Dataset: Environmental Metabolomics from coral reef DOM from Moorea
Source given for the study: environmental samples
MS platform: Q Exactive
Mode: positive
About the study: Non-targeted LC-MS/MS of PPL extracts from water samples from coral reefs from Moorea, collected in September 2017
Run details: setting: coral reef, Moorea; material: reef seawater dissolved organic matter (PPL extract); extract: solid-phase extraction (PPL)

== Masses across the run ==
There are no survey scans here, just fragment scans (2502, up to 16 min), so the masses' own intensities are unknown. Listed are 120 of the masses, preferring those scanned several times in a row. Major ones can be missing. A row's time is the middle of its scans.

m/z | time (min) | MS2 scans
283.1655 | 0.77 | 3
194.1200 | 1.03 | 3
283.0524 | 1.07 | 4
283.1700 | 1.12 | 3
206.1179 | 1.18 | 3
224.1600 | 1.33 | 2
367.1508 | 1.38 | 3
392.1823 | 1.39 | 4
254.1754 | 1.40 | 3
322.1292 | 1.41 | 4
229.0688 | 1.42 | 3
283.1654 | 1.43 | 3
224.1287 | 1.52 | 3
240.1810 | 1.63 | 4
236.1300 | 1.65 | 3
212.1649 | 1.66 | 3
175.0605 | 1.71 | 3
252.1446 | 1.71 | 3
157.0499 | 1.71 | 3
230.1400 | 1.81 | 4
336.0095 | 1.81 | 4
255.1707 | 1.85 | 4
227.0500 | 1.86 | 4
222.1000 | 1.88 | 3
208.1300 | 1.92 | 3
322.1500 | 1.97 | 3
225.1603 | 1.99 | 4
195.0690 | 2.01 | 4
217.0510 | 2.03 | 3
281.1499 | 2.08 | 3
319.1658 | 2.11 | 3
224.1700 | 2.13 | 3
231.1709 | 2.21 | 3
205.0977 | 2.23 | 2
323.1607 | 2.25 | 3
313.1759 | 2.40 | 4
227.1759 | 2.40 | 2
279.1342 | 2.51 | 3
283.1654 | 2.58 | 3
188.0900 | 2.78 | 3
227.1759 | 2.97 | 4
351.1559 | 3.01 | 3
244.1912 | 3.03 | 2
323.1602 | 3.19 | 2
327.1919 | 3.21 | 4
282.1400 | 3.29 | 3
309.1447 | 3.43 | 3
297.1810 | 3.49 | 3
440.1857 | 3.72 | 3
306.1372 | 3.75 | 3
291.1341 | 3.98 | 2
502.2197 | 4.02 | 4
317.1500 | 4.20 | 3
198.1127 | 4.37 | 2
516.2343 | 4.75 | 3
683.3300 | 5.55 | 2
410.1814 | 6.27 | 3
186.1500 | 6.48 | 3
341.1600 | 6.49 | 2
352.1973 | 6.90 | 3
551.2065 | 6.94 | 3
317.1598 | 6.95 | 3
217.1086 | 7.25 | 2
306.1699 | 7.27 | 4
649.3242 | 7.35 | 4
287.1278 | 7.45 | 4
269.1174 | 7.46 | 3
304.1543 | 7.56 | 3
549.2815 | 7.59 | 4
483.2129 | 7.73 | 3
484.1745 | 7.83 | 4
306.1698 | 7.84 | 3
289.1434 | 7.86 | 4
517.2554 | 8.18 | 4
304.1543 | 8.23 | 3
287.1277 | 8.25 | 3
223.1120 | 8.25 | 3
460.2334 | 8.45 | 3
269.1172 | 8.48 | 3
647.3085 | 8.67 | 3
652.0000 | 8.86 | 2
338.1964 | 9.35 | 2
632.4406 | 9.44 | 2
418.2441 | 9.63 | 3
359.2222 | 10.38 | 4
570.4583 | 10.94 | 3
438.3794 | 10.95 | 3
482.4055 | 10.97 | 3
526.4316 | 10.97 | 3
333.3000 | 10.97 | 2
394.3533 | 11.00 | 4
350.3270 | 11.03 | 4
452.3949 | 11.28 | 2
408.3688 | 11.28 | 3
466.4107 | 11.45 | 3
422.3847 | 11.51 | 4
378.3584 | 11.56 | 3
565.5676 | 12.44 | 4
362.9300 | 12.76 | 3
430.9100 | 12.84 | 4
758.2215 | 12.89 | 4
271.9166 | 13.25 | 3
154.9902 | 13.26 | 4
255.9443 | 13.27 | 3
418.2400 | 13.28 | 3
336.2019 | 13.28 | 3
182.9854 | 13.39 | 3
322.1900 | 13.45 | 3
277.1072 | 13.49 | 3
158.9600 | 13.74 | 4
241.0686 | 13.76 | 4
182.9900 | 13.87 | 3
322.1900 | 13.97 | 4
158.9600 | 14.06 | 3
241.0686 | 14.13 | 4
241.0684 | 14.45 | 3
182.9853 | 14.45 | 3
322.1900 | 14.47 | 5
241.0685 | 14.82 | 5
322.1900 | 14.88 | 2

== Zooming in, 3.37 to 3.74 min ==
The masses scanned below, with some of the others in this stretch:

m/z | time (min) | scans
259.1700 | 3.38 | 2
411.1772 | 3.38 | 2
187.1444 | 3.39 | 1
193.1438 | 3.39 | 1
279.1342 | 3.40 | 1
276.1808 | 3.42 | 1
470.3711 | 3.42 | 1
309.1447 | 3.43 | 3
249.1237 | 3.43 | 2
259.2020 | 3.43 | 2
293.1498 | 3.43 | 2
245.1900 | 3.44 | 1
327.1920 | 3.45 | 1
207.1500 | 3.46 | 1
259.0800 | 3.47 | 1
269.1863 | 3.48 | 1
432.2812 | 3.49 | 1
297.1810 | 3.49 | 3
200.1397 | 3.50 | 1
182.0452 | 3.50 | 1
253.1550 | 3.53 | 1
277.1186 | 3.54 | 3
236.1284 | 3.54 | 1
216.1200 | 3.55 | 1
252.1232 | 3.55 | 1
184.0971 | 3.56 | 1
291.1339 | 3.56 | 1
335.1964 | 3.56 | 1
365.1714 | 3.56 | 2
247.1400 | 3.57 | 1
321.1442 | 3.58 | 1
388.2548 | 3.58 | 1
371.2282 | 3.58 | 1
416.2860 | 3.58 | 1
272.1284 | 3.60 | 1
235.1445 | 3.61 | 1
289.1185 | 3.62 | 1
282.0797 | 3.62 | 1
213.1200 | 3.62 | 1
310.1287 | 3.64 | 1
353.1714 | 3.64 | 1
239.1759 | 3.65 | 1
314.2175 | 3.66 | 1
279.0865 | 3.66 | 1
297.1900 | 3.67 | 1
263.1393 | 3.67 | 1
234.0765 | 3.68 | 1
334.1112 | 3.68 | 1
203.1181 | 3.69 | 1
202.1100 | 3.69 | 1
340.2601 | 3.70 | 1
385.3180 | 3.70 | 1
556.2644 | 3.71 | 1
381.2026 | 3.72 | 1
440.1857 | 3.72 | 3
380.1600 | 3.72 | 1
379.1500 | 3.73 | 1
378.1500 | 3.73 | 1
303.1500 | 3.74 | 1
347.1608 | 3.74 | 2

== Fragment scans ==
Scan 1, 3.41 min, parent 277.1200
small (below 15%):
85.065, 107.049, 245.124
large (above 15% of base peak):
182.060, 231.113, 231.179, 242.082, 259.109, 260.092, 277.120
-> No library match. No confident formula. Losses from the precursor: H2O to 259.109, CH2O2 to 231.113. By mass alone: 107.049 C7H7O+, 85.065 C5H9O+.

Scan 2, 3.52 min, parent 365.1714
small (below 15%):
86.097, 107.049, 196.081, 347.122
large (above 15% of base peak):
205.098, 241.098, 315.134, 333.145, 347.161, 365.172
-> Ion formula C18H25N2O6+; adduct and structure open.

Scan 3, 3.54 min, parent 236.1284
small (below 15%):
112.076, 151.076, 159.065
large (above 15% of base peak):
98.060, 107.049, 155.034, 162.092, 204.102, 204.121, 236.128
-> C13H18NO3+; most likely C13H17NO3 as [M+H]+. No structure assigned.

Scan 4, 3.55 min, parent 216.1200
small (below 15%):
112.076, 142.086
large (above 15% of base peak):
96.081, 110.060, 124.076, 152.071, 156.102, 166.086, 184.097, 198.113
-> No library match. No confident formula. By mass alone: 142.086 C7H12NO2+.

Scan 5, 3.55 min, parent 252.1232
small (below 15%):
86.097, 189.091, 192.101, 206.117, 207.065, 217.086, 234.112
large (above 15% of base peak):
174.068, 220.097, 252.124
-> Ion formula C13H18NO4+; adduct and structure open.

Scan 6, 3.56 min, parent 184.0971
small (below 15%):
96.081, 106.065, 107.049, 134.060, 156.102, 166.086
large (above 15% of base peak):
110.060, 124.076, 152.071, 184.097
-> Ion formula C9H14NO3+; adduct and structure open.

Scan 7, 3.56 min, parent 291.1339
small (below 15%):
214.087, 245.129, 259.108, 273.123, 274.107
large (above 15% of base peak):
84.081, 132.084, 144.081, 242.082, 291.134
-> Ion formula C15H19N2O4+; adduct and structure open.

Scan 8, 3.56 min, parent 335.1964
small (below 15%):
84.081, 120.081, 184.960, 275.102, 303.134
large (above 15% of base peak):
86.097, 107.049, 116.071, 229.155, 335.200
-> C18H27N2O4+; most likely C18H26N2O4 as [M+H]+. No structure assigned. Likely class: Carboxylic acids and derivatives.

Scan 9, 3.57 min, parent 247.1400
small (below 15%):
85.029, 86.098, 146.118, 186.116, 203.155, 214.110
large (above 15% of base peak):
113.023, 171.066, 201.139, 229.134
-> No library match. No confident formula.

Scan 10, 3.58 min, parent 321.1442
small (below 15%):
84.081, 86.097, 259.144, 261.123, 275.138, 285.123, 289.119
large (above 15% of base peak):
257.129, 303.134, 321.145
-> Ion formula probably C16H21N2O5+.

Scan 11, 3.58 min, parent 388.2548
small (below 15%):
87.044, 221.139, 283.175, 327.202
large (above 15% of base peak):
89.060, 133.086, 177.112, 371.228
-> C16H34O9, seen as [M+NH4]+; assigned to Octaethylene glycol, OCCOCCOCCOCCOCCOCCOCCOCCO. Likely class: Organooxygen compounds.
Chance of each structure for C16H34O9 [M+NH4]+:
- 91% Octaethylene glycol, OCCOCCOCCOCCOCCOCCOCCOCCO
- 9% not listed

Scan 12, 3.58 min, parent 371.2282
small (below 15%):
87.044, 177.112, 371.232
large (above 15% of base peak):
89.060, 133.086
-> Elutes with scan 11, and the two masses fit one molecule, C16H34O9, as [M+NH4]+ there and [M+H]+ here. So this ion is probably C16H35O9+.

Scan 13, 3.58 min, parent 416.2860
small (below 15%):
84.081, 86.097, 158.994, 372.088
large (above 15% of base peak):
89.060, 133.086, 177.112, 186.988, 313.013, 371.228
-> C18H42NO9+; most likely C18H38O9 as [M+NH4]+. No structure assigned. Likely class: Organooxygen compounds.
Chance of each structure for C18H38O9 [M+NH4]+:
- 41% 3,6,9,12,15,18,21,24-octaoxahexacosan-1-ol, CCOCCOCCOCCOCCOCCOCCOCCOCCO
- 59% not listed

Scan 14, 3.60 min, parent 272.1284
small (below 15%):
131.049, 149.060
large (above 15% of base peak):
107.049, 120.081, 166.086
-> Level 2: C16H17NO3 | [M+H]+ | O=C(O)C(Cc1ccccc1)NCc1ccccc1O

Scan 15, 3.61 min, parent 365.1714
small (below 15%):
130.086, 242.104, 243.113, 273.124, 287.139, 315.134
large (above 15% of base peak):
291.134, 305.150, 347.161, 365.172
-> Ion formula probably C18H25N2O6+.

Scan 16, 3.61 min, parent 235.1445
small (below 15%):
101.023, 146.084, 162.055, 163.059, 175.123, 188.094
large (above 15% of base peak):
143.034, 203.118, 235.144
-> C13H19N2O2+; most likely C13H18N2O2 as [M+H]+. No structure assigned.

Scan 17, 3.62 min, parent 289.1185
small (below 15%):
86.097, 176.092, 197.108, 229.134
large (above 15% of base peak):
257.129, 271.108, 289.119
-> Ion formula C15H17N2O4+; adduct and structure open.

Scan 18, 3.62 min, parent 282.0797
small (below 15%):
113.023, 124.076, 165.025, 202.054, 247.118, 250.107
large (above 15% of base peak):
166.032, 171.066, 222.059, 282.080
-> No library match. Candidate ion formulas, none certain: C13H16NO4S+ 0.72. Top candidate: [M+H]+ of C13H15NO4S. Losses from the precursor: C2H4O2 to 222.059. By mass alone: 171.066 C8H11O4+, 124.076 C7H10NO+, 113.023 C5H5O3+.

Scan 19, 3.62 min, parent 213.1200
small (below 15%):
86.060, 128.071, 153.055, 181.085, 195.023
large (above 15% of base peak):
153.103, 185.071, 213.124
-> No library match. No confident formula. By mass alone: 86.060 C4H8NO+.

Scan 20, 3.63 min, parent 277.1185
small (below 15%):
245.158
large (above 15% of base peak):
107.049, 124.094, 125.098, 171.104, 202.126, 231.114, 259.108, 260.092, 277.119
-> C14H17N2O4+; most likely C14H16N2O4 as [M+H]+. No structure assigned.

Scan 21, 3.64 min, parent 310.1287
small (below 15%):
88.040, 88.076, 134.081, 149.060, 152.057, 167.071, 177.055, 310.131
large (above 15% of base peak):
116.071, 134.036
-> C15H20NO6+; most likely C15H19NO6 as [M+H]+. No structure assigned.

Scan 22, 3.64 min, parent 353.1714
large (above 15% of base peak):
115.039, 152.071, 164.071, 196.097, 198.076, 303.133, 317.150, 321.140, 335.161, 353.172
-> Ion formula probably C17H25N2O6+.

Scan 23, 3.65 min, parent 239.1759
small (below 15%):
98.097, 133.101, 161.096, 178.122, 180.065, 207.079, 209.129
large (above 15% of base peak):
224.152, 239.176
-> Ion formula probably C13H23N2O2+.

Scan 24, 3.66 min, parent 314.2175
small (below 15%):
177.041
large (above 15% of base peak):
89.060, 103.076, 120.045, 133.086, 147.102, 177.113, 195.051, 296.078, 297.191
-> Likely hexaethylene glycol monomethyl ether, COCCOCCOCCOCCOCCOCCO (C13H28O7, [M+NH4]+). Likely class: Organooxygen compounds.
Chance of each structure for C13H28O7 [M+NH4]+:
- 76% hexaethylene glycol monomethyl ether, COCCOCCOCCOCCOCCOCCO
- 24% not listed

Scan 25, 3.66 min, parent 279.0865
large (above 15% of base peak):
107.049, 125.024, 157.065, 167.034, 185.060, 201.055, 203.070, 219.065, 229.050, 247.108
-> C14H15O6+; most likely C14H14O6 as [M+H]+. No structure assigned.

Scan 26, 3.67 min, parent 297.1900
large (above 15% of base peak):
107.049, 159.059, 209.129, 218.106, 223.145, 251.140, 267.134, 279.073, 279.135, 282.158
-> Comes out with scan 24, and together they fit one molecule, C13H28O7, as [M+NH4]+ there and [M+H]+ here. Going by this scan only: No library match. No confident formula. By mass alone: 107.049 C7H7O+.

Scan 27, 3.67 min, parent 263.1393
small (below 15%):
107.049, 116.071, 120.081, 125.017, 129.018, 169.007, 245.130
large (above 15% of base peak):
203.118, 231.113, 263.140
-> Ion formula C14H19N2O3+; adduct and structure open.

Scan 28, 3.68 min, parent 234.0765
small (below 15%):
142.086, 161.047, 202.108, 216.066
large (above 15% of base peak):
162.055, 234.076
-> Ion formula C12H12NO4+; adduct and structure open.

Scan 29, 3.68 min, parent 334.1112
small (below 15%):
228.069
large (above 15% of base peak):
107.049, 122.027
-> C17H20NO4S+; most likely C17H19NO4S as [M+H]+. No structure assigned. Likely class: Carboxylic acids and derivatives.

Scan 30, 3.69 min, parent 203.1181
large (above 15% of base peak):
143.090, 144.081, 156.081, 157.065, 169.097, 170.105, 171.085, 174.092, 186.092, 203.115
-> C12H15N2O+; most likely C12H14N2O as [M+H]+. No structure assigned.
Chance of each structure for C12H14N2O [M+H]+:
- 10% 2,3,4,9-tetrahydro-1H-pyrido[3,4-b]indol-1-ylmethanol, OCC1NCCc2c1[nH]c1ccccc21
- 90% not listed

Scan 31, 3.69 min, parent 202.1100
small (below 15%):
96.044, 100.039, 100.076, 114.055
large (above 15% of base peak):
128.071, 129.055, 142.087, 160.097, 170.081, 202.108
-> C9H16NO4+; most likely C9H15NO4 as [M+H]+. No structure assigned.

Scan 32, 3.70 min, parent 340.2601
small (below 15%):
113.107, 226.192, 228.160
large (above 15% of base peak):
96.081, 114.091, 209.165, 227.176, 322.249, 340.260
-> Ion formula C18H34N3O3+; adduct and structure open. Likely class: Lactams.

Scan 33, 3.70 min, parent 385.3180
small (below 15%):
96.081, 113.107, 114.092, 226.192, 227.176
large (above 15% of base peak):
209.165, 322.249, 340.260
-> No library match. Candidate ion formulas, none certain: C20H41N4O3+ 0.64. Top candidate: [M+H]+ of C20H40N4O3. Losses from the precursor: C2H7N to 340.260. By mass alone: 114.092 C6H12NO+, 96.081 C6H10N+.

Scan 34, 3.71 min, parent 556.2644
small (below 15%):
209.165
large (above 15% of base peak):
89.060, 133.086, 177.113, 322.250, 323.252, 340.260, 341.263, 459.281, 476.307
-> Tentatively O=S(=O)(O)OCCOCCOCCOCCOCCOCCOCCOCCOCCOCCO (C20H42O14S, [M+NH4]+).
Chance of each structure for C20H42O14S [M+NH4]+:
- 61% O=S(=O)(O)OCCOCCOCCOCCOCCOCCOCCOCCOCCOCCO
- 39% not listed

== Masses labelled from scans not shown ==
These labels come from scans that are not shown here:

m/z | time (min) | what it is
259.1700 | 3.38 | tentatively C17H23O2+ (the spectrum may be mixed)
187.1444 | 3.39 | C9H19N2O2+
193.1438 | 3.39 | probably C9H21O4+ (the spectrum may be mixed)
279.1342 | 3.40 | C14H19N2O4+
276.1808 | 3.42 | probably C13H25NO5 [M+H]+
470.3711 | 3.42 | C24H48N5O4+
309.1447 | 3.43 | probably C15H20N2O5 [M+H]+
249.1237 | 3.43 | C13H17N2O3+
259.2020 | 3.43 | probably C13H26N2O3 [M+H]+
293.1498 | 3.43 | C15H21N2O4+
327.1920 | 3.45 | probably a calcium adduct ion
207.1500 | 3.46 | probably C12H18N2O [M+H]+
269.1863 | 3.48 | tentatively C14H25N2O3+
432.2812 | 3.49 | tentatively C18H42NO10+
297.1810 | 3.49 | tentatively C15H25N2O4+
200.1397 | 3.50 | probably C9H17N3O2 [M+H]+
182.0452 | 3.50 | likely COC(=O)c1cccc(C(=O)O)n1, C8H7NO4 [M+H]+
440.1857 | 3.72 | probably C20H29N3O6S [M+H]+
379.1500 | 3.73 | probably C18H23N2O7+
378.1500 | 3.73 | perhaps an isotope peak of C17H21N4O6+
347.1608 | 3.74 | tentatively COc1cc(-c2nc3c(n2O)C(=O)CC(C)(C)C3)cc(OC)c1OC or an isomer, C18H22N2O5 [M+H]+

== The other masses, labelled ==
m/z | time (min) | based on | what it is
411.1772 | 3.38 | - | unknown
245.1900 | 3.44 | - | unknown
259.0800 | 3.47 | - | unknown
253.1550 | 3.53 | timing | probably [M+NH4]+ of the molecule that gives 236.1284 (C13H17NO3)
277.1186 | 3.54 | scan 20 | probably C14H16N2O4 [M+H]+
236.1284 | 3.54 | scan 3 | probably C13H17NO3 [M+H]+
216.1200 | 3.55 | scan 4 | unknown
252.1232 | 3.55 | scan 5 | C13H18NO4+
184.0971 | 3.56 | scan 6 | C9H14NO3+
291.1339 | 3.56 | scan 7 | probably C15H19N2O4+
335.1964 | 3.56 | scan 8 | probably C18H26N2O4 [M+H]+
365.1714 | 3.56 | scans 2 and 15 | C18H25N2O6+
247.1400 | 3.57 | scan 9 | unknown
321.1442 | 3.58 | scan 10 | tentatively C16H21N2O5+
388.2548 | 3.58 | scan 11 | Octaethylene glycol, C16H34O9 [M+NH4]+, usually a lab contaminant
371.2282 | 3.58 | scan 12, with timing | probably [M+H]+ of the molecule that gives 388.2548 (Octaethylene glycol), usually a lab contaminant
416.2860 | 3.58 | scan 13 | probably C18H38O9 [M+NH4]+
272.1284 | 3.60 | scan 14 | putatively O=C(O)C(Cc1ccccc1)NCc1ccccc1O, C16H17NO3 [M+H]+
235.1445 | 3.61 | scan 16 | probably C13H18N2O2 [M+H]+
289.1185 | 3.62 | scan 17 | C15H17N2O4+
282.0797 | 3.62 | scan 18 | unknown
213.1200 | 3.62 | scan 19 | unknown
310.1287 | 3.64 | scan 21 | probably C15H19NO6 [M+H]+
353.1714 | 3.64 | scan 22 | tentatively C17H25N2O6+
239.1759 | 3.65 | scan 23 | tentatively C13H23N2O2+
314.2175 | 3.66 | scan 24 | likely hexaethylene glycol monomethyl ether, C13H28O7 [M+NH4]+, usually a lab contaminant
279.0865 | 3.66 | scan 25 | probably C14H14O6 [M+H]+
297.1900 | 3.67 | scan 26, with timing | probably [M+H]+ of the molecule that gives 314.2175 (likely hexaethylene glycol monomethyl ether), usually a lab contaminant
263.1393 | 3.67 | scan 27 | C14H19N2O3+
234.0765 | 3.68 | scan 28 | C12H12NO4+
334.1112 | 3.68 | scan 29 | probably C17H19NO4S [M+H]+
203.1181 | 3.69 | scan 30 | probably C12H14N2O [M+H]+
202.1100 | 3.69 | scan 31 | probably C9H15NO4 [M+H]+
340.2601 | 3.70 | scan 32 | C18H34N3O3+
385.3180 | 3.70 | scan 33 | unknown
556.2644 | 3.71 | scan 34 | tentatively O=S(=O)(O)OCCOCCOCCOCCOCCOCCOCCOCCOCCOCCO, C20H42O14S [M+NH4]+, usually a lab contaminant
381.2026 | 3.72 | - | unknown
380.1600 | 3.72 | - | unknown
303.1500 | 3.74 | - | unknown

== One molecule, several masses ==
- At 3.54 min, 2 masses probably come from one molecule, C13H17NO3: 236.1284 [M+H]+ and 253.1550 [M+NH4]+.
- At 3.58 min, 2 masses probably come from one molecule, Octaethylene glycol (C16H34O9), usually a lab contaminant: 388.2548 [M+NH4]+ and 371.2282 [M+H]+.
- At 3.66 min, 2 masses probably come from one molecule, likely hexaethylene glycol monomethyl ether (C13H28O7), usually a lab contaminant: 314.2175 [M+NH4]+ and 297.1900 [M+H]+.